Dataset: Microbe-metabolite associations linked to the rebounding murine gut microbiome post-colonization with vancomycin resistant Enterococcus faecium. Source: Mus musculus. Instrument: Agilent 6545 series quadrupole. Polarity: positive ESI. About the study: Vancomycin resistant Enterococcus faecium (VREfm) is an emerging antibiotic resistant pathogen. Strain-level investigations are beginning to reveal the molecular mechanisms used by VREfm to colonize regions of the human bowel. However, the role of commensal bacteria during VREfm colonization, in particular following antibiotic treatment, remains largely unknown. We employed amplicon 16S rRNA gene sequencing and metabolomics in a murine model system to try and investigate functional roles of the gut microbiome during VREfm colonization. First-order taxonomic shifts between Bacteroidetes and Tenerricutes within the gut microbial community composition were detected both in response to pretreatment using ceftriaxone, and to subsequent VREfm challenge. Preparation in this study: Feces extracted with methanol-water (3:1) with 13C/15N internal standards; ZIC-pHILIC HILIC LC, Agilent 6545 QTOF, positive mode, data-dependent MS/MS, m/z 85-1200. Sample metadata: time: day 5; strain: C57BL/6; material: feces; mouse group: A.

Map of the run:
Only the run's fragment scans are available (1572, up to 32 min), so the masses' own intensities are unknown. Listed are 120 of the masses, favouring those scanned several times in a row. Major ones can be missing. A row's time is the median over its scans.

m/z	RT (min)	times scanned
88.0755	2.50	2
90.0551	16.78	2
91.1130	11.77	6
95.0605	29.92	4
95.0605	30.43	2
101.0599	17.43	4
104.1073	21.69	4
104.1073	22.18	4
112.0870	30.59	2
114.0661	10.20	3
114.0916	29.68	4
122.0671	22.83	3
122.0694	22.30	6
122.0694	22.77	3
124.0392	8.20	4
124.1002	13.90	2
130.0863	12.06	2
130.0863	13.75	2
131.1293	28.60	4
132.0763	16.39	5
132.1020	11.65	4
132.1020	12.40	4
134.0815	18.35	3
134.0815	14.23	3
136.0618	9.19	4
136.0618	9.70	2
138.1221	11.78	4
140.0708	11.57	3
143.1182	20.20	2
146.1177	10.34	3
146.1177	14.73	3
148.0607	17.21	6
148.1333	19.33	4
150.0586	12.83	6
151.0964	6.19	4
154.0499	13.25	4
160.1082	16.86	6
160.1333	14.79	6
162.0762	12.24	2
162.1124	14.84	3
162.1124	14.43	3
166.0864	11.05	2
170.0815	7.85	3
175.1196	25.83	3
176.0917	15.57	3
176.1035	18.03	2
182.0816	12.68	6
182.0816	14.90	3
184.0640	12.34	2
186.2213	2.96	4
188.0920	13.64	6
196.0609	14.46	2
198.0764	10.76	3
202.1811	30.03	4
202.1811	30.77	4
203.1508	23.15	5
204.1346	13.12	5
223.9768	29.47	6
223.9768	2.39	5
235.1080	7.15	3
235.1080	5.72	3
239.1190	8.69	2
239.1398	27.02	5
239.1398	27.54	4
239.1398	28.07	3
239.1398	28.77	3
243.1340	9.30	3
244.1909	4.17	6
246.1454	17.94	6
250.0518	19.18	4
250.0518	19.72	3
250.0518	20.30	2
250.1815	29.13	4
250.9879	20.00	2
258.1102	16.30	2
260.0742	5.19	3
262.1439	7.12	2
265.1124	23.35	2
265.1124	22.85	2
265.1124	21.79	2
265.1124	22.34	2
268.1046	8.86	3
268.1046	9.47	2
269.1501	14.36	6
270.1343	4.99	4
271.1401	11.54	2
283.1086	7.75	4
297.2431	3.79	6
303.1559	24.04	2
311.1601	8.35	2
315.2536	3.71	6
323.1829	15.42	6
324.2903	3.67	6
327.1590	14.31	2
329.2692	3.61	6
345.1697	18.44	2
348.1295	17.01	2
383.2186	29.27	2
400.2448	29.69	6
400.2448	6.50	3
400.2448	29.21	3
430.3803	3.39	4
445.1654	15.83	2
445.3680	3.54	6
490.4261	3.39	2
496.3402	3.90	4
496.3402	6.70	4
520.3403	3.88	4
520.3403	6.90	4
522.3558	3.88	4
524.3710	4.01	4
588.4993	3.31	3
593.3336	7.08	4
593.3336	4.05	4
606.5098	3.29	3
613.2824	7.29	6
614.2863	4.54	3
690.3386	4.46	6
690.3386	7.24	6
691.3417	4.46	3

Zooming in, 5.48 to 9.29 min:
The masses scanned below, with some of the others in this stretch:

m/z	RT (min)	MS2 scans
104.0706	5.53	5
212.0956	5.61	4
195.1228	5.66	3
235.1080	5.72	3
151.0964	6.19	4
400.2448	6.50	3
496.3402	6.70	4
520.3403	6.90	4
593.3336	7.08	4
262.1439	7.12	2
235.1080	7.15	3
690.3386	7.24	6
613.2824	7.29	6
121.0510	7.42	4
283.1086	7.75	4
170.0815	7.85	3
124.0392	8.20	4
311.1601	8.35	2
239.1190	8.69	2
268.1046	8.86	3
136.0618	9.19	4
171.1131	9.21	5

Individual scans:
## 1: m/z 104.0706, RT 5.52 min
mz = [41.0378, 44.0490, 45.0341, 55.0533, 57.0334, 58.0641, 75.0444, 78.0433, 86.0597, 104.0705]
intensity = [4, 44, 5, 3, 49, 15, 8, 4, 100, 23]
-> [M+H]+ of C4H9NO2; best candidate, uncertain: 3-aminoisobutanoic acid, CC(CN)C(=O)O.
Peak assignments:
- m/z 104.0705 precursor
- m/z 86.0597 C4H8NO+ loss of H2O
- m/z 75.0444 C3H7O2+ loss of CH3N
- m/z 58.0641 C3H8N+ loss of CH2O2
- m/z 57.0334 C3H5O+ loss of CH5NO
- m/z 45.0341 C2H5O+ loss of C2H5NO
- m/z 44.0490 C2H6N+ loss of C2H4O2
Ranked candidates for C4H9NO2 [M+H]+:
- 3-aminoisobutanoic acid, CC(CN)C(=O)O: 67%
- something else: 33%

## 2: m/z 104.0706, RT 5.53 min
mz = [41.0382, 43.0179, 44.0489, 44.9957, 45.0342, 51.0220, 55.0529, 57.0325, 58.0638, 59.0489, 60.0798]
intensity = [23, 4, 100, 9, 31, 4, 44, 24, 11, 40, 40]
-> Likely 3-aminoisobutanoic acid, CC(CN)C(=O)O or a close isomer (C4H9NO2, [M+H]+). Likely class: Carboxylic acids and derivatives.
Peak assignments:
- m/z 60.0798 C3H10N+ loss of CO2
- m/z 59.0489 C3H7O+ loss of CH3NO
- m/z 57.0325 C3H5O+ loss of CH5NO
- m/z 45.0342 C2H5O+ loss of C2H5NO
- m/z 44.0489 C2H6N+ loss of C2H4O2
- m/z 43.0179 C2H3O+ loss of C2H7NO
- m/z 41.0382 C3H5+ loss of CH5NO2
Ranked candidates for C4H9NO2 [M+H]+:
- 3-aminoisobutanoic acid, CC(CN)C(=O)O: 42%
- something else: 58%

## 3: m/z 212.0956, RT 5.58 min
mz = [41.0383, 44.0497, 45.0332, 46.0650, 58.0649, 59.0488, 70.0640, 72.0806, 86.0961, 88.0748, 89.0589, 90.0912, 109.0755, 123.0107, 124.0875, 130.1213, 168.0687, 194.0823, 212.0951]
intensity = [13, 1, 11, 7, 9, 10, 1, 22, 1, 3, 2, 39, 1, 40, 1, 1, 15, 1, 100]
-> The ion is C7H18NO4S+. Likely class: Organic sulfonic acids and derivatives.
Peak assignments:
- m/z 212.0951 precursor
- m/z 168.0687 C5H14NO3S+ loss of C2H4O
- m/z 123.0107 C3H7O3S+ loss of C4H11NO
- m/z 90.0912 C4H12NO+
- m/z 89.0589 C4H9O2+
- m/z 88.0748 C4H10NO+
- m/z 72.0806 C4H10N+
- m/z 59.0488 C3H7O+
- m/z 58.0649 C3H8N+
- m/z 46.0650 C2H8N+
- m/z 45.0332 C2H5O+
- m/z 41.0383 C3H5+

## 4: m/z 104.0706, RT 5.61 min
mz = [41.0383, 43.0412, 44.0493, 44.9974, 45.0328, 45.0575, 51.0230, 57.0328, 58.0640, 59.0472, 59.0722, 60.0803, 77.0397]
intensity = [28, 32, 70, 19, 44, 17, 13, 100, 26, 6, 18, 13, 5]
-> Likely 3-aminoisobutanoic acid, CC(CN)C(=O)O or a close isomer (C4H9NO2, [M+H]+).
Peak assignments:
- m/z 60.0803 C3H10N+ loss of CO2
- m/z 58.0640 C3H8N+ loss of CH2O2
- m/z 57.0328 C3H5O+ loss of CH5NO
- m/z 51.0230 C4H3+ loss of 2 H2O + NH3
- m/z 45.0328 C2H5O+ loss of C2H5NO
- m/z 44.9974 CHO2+ loss of C3H9N
- m/z 44.0493 C2H6N+ loss of C2H4O2
- m/z 41.0383 C3H5+ loss of CH5NO2
Ranked candidates for C4H9NO2 [M+H]+:
- 3-aminoisobutanoic acid, CC(CN)C(=O)O: 44%
- something else: 56%

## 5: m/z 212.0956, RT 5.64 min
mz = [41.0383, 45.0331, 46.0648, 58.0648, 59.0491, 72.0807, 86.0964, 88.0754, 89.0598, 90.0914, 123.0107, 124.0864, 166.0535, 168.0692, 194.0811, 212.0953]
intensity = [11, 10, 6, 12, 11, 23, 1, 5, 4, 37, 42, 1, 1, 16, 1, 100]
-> The ion is C7H18NO4S+. Likely class: Organic sulfonic acids and derivatives.
Peak assignments:
- m/z 212.0953 precursor
- m/z 168.0692 C5H14NO3S+ loss of C2H4O
- m/z 123.0107 C3H7O3S+ loss of C4H11NO
- m/z 90.0914 C4H12NO+
- m/z 89.0598 C4H9O2+
- m/z 88.0754 C4H10NO+
- m/z 72.0807 C4H10N+
- m/z 59.0491 C3H7O+
- m/z 58.0648 C3H8N+
- m/z 46.0648 C2H8N+
- m/z 45.0331 C2H5O+
- m/z 41.0383 C3H5+

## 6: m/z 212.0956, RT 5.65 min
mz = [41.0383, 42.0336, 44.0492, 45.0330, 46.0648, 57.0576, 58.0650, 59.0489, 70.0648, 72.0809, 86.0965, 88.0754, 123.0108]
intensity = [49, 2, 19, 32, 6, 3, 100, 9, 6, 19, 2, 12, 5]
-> [M]+ of C7H18NO4S, probably C[N+](C)(CCO)CCCS(=O)(=O)[O-].
Peak assignments:
- m/z 123.0108 C3H7O3S+ loss of C4H11NO
- m/z 88.0754 C4H10NO+
- m/z 72.0809 C4H10N+
- m/z 70.0648 C4H8N+
- m/z 59.0489 C3H7O+
- m/z 58.0650 C3H8N+ dimethyliminium
- m/z 46.0648 C2H8N+
- m/z 45.0330 C2H5O+
- m/z 44.0492 C2H6N+
- m/z 41.0383 C3H5+
Ranked candidates for C7H17NO4S [M]+:
- C[N+](C)(CCO)CCCS(=O)(=O)[O-]: 81%
- something else: 19%

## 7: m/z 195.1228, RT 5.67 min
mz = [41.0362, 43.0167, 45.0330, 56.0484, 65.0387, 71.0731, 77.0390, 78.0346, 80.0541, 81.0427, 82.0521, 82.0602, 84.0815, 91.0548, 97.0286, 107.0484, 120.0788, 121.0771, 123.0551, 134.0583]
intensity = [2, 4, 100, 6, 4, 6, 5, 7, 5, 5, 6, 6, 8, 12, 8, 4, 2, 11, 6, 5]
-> C8H19O5+; most likely C8H18O5 as [M+H]+. No structure assigned.
Peak assignments:
- m/z 107.0484 C7H7O+
- m/z 97.0286 C5H5O2+
- m/z 91.0548 C7H7+
- m/z 77.0390 C6H5+
- m/z 65.0387 C5H5+
- m/z 45.0330 C2H5O+

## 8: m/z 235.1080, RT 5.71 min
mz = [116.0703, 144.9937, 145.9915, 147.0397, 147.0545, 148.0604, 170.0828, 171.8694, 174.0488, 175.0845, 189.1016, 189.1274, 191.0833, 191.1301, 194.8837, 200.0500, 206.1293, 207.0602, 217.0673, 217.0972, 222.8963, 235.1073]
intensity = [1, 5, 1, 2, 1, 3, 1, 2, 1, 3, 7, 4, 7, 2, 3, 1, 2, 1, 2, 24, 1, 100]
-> C12H15N2O3+; most likely C12H14N2O3 as [M+H]+. No structure assigned.
Peak assignments:
- m/z 235.1073 precursor
- m/z 217.0972 C12H13N2O2+ loss of H2O
- m/z 189.1016 C11H13N2O+ loss of CH2O2
- m/z 147.0545 C8H7N2O+ loss of C4H8O2
- m/z 116.0703 C5H10NO2+

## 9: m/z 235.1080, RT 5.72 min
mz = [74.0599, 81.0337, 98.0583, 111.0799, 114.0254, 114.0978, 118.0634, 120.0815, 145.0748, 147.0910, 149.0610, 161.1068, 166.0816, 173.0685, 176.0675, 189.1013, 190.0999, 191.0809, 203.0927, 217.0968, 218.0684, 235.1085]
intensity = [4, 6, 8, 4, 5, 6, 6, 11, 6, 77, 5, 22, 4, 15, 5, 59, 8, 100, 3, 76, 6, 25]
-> [M+H]+ of C12H14N2O3; a weak lead is 4-(2-hydroxyethyl)-6,7-dimethyl-1H-quinoxaline-2,3-dione, Cc1cc2[nH]c(=O)c(=O)n(CCO)c2cc1C or something close to it.
Peak assignments:
- m/z 235.1085 precursor
- m/z 217.0968 C12H13N2O2+ loss of H2O
- m/z 191.0809 C10H11N2O2+ loss of C2H4O
- m/z 189.1013 C11H13N2O+ loss of CH2O2
- m/z 161.1068 C10H13N2+ loss of C2H2O3
- m/z 147.0910 C9H11N2+ loss of C3H4O3
- m/z 145.0748 C9H9N2+ loss of C3H6O3
- m/z 120.0815 C8H10N+
- m/z 111.0799 C7H11O+
- m/z 81.0337 C5H5O+
- m/z 74.0599 C3H8NO+
Ranked candidates for C12H14N2O3 [M+H]+:
- 4-(2-hydroxyethyl)-6,7-dimethyl-1H-quinoxaline-2,3-dione, Cc1cc2[nH]c(=O)c(=O)n(CCO)c2cc1C: 35%
- something else: 65%

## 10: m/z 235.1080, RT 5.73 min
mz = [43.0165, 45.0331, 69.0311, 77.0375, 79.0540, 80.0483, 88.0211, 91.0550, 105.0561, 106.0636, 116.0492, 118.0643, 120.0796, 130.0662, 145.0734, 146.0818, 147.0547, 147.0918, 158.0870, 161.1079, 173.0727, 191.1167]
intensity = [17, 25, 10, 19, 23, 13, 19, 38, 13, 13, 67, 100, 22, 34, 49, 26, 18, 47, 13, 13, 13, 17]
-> [M+H]+ of C12H14N2O3; best candidate, uncertain: 4-(2-hydroxyethyl)-6,7-dimethyl-1H-quinoxaline-2,3-dione, Cc1cc2[nH]c(=O)c(=O)n(CCO)c2cc1C. A better scan would help confirm this.
Peak assignments:
- m/z 191.1167 C11H15N2O+ loss of CO2
- m/z 161.1079 C10H13N2+ loss of C2H2O3
- m/z 147.0918 C9H11N2+ loss of C3H4O3
- m/z 147.0547 C8H7N2O+ loss of C4H8O2
- m/z 146.0818 C6H12NO3+ loss of C6H3N
- m/z 120.0796 C8H10N+
- m/z 118.0643 C8H8N+
- m/z 116.0492 C8H6N+
- m/z 105.0561 C7H7N+•
- m/z 91.0550 C7H7+
- m/z 79.0540 C6H7+
- m/z 77.0375 C6H5+
- m/z 45.0331 C2H5O+
Ranked candidates for C12H14N2O3 [M+H]+:
- 4-(2-hydroxyethyl)-6,7-dimethyl-1H-quinoxaline-2,3-dione, Cc1cc2[nH]c(=O)c(=O)n(CCO)c2cc1C: 54%
- something else: 46%

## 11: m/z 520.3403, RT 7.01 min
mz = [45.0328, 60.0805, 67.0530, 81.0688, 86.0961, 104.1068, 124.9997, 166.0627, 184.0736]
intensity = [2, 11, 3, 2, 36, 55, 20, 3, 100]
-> [M+H]+ of LPC 18:2, C26H50NO7P (rule-based lipid annotation).
Peak assignments:
- m/z 184.0736 C5H15NO4P+
- m/z 124.9997 C2H6O4P+
- m/z 104.1068 C5H14NO+
- m/z 86.0961 C5H12N+
- m/z 60.0805 C3H10N+

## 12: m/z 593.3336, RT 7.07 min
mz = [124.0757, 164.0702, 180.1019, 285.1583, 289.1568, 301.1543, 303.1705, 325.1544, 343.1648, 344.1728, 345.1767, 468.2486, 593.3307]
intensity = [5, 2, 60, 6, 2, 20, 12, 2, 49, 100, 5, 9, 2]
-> C33H45N4O6+; most likely C33H44N4O6 as [M+H]+. No structure assigned.
Peak assignments:
- m/z 593.3307 precursor
- m/z 468.2486 C26H34N3O5+
- m/z 344.1728 C19H24N2O4+•
- m/z 343.1648 C19H23N2O4+
- m/z 303.1705 C17H23N2O3+
- m/z 301.1543 C17H21N2O3+
- m/z 285.1583 C17H21N2O2+
- m/z 180.1019 C10H14NO2+
- m/z 124.0757 C7H10NO+

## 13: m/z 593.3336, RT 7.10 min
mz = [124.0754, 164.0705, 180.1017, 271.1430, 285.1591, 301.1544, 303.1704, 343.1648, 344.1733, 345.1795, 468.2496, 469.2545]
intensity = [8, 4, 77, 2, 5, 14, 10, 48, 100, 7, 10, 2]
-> C33H45N4O6+; most likely C33H44N4O6 as [M+H]+. No structure assigned. Likely class: Tetrapyrroles and derivatives.
Peak assignments:
- m/z 344.1733 C19H24N2O4+•
- m/z 343.1648 C19H23N2O4+
- m/z 303.1704 C17H23N2O3+
- m/z 301.1544 C17H21N2O3+
- m/z 285.1591 C17H21N2O2+
- m/z 180.1017 C10H14NO2+
- m/z 124.0754 C7H10NO+

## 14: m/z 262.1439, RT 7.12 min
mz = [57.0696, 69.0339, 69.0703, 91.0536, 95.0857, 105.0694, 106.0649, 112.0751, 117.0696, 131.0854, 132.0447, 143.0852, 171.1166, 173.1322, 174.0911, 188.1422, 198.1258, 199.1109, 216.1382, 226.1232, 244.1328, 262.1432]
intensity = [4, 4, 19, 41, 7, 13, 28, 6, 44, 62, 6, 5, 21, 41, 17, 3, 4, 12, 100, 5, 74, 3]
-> C15H20NO3+; most likely C15H19NO3 as [M+H]+. No structure assigned.
Peak assignments:
- m/z 262.1432 precursor
- m/z 244.1328 C15H18NO2+ loss of H2O
- m/z 216.1382 C14H18NO+ loss of CH2O2
- m/z 199.1109 C14H15O+ loss of CH5NO2
- m/z 174.0911 C11H12NO+ loss of C4H8O2
- m/z 173.1322 C13H17+ loss of C2H3NO3
- m/z 171.1166 C13H15+ loss of C2H5NO3
- m/z 143.0852 C11H11+
- m/z 132.0447 C8H6NO+
- m/z 131.0854 C10H11+
- m/z 117.0696 C9H9+
- m/z 112.0751 C6H10NO+
- m/z 106.0649 C7H8N+
- m/z 105.0694 C8H9+
- m/z 95.0857 C7H11+
- m/z 91.0536 C7H7+
- m/z 69.0703 C5H9+
- m/z 69.0339 C4H5O+

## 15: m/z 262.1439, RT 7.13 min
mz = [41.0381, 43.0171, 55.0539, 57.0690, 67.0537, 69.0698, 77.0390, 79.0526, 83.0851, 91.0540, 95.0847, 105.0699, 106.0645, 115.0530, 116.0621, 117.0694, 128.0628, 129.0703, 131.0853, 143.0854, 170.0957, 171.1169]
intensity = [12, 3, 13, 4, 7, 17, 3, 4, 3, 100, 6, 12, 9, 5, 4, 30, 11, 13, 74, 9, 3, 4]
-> The ion is C15H20NO3+.
Peak assignments:
- m/z 143.0854 C11H11+
- m/z 131.0853 C10H11+
- m/z 129.0703 C10H9+
- m/z 117.0694 C9H9+
- m/z 115.0530 C9H7+
- m/z 106.0645 C7H8N+
- m/z 105.0699 C8H9+
- m/z 95.0847 C7H11+
- m/z 91.0540 C7H7+
- m/z 69.0698 C5H9+
- m/z 67.0537 C5H7+
- m/z 57.0690 C4H9+
- m/z 55.0539 C4H7+
- m/z 41.0381 C3H5+

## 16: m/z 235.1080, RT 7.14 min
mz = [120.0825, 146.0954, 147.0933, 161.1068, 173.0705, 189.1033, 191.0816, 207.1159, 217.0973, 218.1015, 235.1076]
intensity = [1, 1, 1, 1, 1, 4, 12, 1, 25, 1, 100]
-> C12H15N2O3+; most likely C12H14N2O3 as [M+H]+. No structure assigned.
Peak assignments:
- m/z 235.1076 precursor
- m/z 217.0973 C12H13N2O2+ loss of H2O
- m/z 191.0816 C10H11N2O2+ loss of C2H4O
Ranked candidates for C12H14N2O3 [M+H]+:
- 4-(2-hydroxyethyl)-6,7-dimethyl-1H-quinoxaline-2,3-dione, Cc1cc2[nH]c(=O)c(=O)n(CCO)c2cc1C: 55%
- something else: 45%

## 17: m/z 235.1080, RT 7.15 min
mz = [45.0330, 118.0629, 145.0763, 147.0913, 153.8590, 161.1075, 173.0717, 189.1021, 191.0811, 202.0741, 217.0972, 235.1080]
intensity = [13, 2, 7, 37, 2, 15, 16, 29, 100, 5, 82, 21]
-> C12H15N2O3+; most likely C12H14N2O3 as [M+H]+. No structure assigned. Likely class: Diazanaphthalenes.
Peak assignments:
- m/z 235.1080 precursor
- m/z 217.0972 C12H13N2O2+ loss of H2O
- m/z 191.0811 C10H11N2O2+ loss of C2H4O
- m/z 189.1021 C11H13N2O+ loss of CH2O2
- m/z 161.1075 C10H13N2+ loss of C2H2O3
- m/z 147.0913 C9H11N2+ loss of C3H4O3
- m/z 145.0763 C9H9N2+ loss of C3H6O3
- m/z 45.0330 C2H5O+
Ranked candidates for C12H14N2O3 [M+H]+:
- 4-(2-hydroxyethyl)-6,7-dimethyl-1H-quinoxaline-2,3-dione, Cc1cc2[nH]c(=O)c(=O)n(CCO)c2cc1C: 51%
- something else: 49%

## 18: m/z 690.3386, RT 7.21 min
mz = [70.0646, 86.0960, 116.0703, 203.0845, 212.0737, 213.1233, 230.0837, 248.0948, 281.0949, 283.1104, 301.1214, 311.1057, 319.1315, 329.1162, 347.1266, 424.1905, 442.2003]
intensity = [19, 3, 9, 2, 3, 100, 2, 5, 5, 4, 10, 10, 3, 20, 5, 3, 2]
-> The ion is C30H52N5O11S+.
Peak assignments:
- m/z 248.0948 C10H18NO4S+
- m/z 213.1233 C10H17N2O3+
- m/z 116.0703 C5H10NO2+
- m/z 70.0646 C4H8N+

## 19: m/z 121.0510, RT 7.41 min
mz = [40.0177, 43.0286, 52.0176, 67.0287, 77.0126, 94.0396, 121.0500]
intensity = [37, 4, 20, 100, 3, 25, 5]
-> Level 2: Purine | C5H4N4 | [M+H]+ | c1ncc2nc[nH]c2n1.
Peak assignments:
- m/z 121.0500 precursor
- m/z 94.0396 C4H4N3+ loss of HCN
- m/z 67.0287 C3H3N2+ loss of C2H2N2
- m/z 52.0176 C3H2N+ loss of C2H3N3
- m/z 40.0177 C2H2N+ loss of C3H3N3

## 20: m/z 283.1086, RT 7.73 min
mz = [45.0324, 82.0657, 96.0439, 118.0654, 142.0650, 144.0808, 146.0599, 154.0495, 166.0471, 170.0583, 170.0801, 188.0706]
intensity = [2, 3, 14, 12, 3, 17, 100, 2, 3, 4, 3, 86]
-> The ion is C16H15N2O3+.
Peak assignments:
- m/z 188.0706 C11H10NO2+ loss of C5H5NO
- m/z 146.0599 C9H8NO+
- m/z 144.0808 C10H10N+
- m/z 118.0654 C8H8N+
- m/z 96.0439 C5H6NO+
Ranked candidates for C16H15N2O3 [M]+:
- O=C(O)C(Cc1c[nH]c2ccccc12)[n+]1cccc(O)c1 (in silico): 23%
- something else: 77%

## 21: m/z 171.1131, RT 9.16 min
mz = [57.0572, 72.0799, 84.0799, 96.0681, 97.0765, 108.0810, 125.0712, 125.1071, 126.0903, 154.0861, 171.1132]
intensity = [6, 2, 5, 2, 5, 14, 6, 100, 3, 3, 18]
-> C8H15N2O2+; most likely C8H14N2O2 as [M+H]+. No structure assigned.
Peak assignments:
- m/z 171.1132 precursor
- m/z 125.1071 C7H13N2+ loss of CH2O2
- m/z 125.0712 C6H9N2O+ loss of C2H6O
- m/z 108.0810 C7H10N+ loss of CH5NO2
- m/z 97.0765 C5H9N2+ loss of C3H6O2
- m/z 84.0799 C5H10N+ loss of C3H5NO2

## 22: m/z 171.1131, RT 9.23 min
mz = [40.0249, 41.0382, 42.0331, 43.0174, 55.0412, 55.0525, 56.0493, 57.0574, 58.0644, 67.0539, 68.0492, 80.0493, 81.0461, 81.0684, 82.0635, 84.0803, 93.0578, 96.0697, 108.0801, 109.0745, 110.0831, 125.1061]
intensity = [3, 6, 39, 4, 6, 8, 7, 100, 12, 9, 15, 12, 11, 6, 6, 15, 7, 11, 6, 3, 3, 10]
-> C8H15N2O2+; most likely C8H14N2O2 as [M+H]+. No structure assigned.
Peak assignments:
- m/z 125.1061 C7H13N2+ loss of CH2O2
- m/z 108.0801 C7H10N+ loss of CH5NO2
- m/z 84.0803 C5H10N+ loss of C3H5NO2
- m/z 80.0493 C5H6N+ loss of C3H9NO2
- m/z 68.0492 C4H6N+
- m/z 67.0539 C5H7+
- m/z 58.0644 C3H8N+
- m/z 56.0493 C3H6N+
- m/z 42.0331 C2H4N+
- m/z 41.0382 C3H5+

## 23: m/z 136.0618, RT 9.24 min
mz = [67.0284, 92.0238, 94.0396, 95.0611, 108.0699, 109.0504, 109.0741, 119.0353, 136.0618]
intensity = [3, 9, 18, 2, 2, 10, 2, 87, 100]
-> Adenine, C5H5N5, [M+H]+, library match (level 2). SMILES Nc1ncnc2[nH]cnc12.
Peak assignments:
- m/z 136.0618 precursor
- m/z 119.0353 C5H3N4+ loss of NH3
- m/z 109.0504 C4H5N4+ loss of HCN
- m/z 94.0396 C4H4N3+ loss of CH2N2
- m/z 92.0238 C4H2N3+ loss of CH4N2
- m/z 67.0284 C3H3N2+ loss of C2H3N3

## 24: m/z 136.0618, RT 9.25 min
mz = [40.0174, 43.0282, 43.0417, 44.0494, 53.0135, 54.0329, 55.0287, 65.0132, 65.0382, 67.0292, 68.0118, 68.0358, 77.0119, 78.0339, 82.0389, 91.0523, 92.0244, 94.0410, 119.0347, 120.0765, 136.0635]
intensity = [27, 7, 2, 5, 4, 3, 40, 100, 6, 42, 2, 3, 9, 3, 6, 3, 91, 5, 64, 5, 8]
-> Putatively Adenine (C5H5N5, [M+H]+): Nc1ncnc2[nH]cnc12. Belongs to Organoheterocyclic compounds > Imidazopyrimidines.
Peak assignments:
- m/z 119.0347 C5H3N4+ loss of NH3
- m/z 92.0244 C4H2N3+ loss of CH4N2
- m/z 82.0389 C3H4N3+ loss of C2H2N2
- m/z 67.0292 C3H3N2+ loss of C2H3N3
- m/z 65.0132 C3HN2+ loss of C2H5N3
- m/z 55.0287 C2H3N2+ loss of C3H3N3
- m/z 53.0135 C2HN2+ loss of C3H5N3
- m/z 40.0174 C2H2N+ loss of C3H4N4

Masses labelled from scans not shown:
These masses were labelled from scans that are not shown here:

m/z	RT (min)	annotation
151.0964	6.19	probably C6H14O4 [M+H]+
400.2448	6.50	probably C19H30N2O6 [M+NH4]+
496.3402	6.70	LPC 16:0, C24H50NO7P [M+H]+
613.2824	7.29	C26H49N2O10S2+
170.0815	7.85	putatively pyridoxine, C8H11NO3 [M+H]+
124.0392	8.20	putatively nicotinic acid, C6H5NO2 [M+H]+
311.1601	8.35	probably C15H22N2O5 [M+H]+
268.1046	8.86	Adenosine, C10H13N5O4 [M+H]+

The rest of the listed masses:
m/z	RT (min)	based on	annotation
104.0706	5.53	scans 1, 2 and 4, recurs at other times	likely 3-aminoisobutanoic acid or an isomer, C4H9NO2 [M+H]+ (perhaps background, or a peak's tail)
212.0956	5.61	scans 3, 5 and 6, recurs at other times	likely C[N+](C)(CCO)CCCS(=O)(=O)[O-], C7H18NO4S [M]+, usually a lab contaminant (perhaps background, or a peak's tail)
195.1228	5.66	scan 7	probably C8H18O5 [M+H]+
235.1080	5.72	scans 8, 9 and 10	tentatively 4-(2-hydroxyethyl)-6,7-dimethyl-1H-quinoxaline-2,3-dione or an isomer, C12H14N2O3 [M+H]+
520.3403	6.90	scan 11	LPC 18:2, C26H50NO7P [M+H]+
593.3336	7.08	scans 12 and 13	probably C33H44N4O6 [M+H]+
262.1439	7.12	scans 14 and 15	probably C15H19NO3 [M+H]+
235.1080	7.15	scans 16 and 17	probably C12H14N2O3 [M+H]+
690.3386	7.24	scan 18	C30H52N5O11S+
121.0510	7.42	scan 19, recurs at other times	putatively Purine, C5H4N4 [M+H]+ (perhaps background, or a peak's tail)
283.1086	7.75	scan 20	C16H15N2O3+
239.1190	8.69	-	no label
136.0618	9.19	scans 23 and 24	putatively Adenine, C5H5N5 [M+H]+
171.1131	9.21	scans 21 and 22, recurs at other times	probably C8H14N2O2 [M+H]+ (perhaps background, or a peak's tail)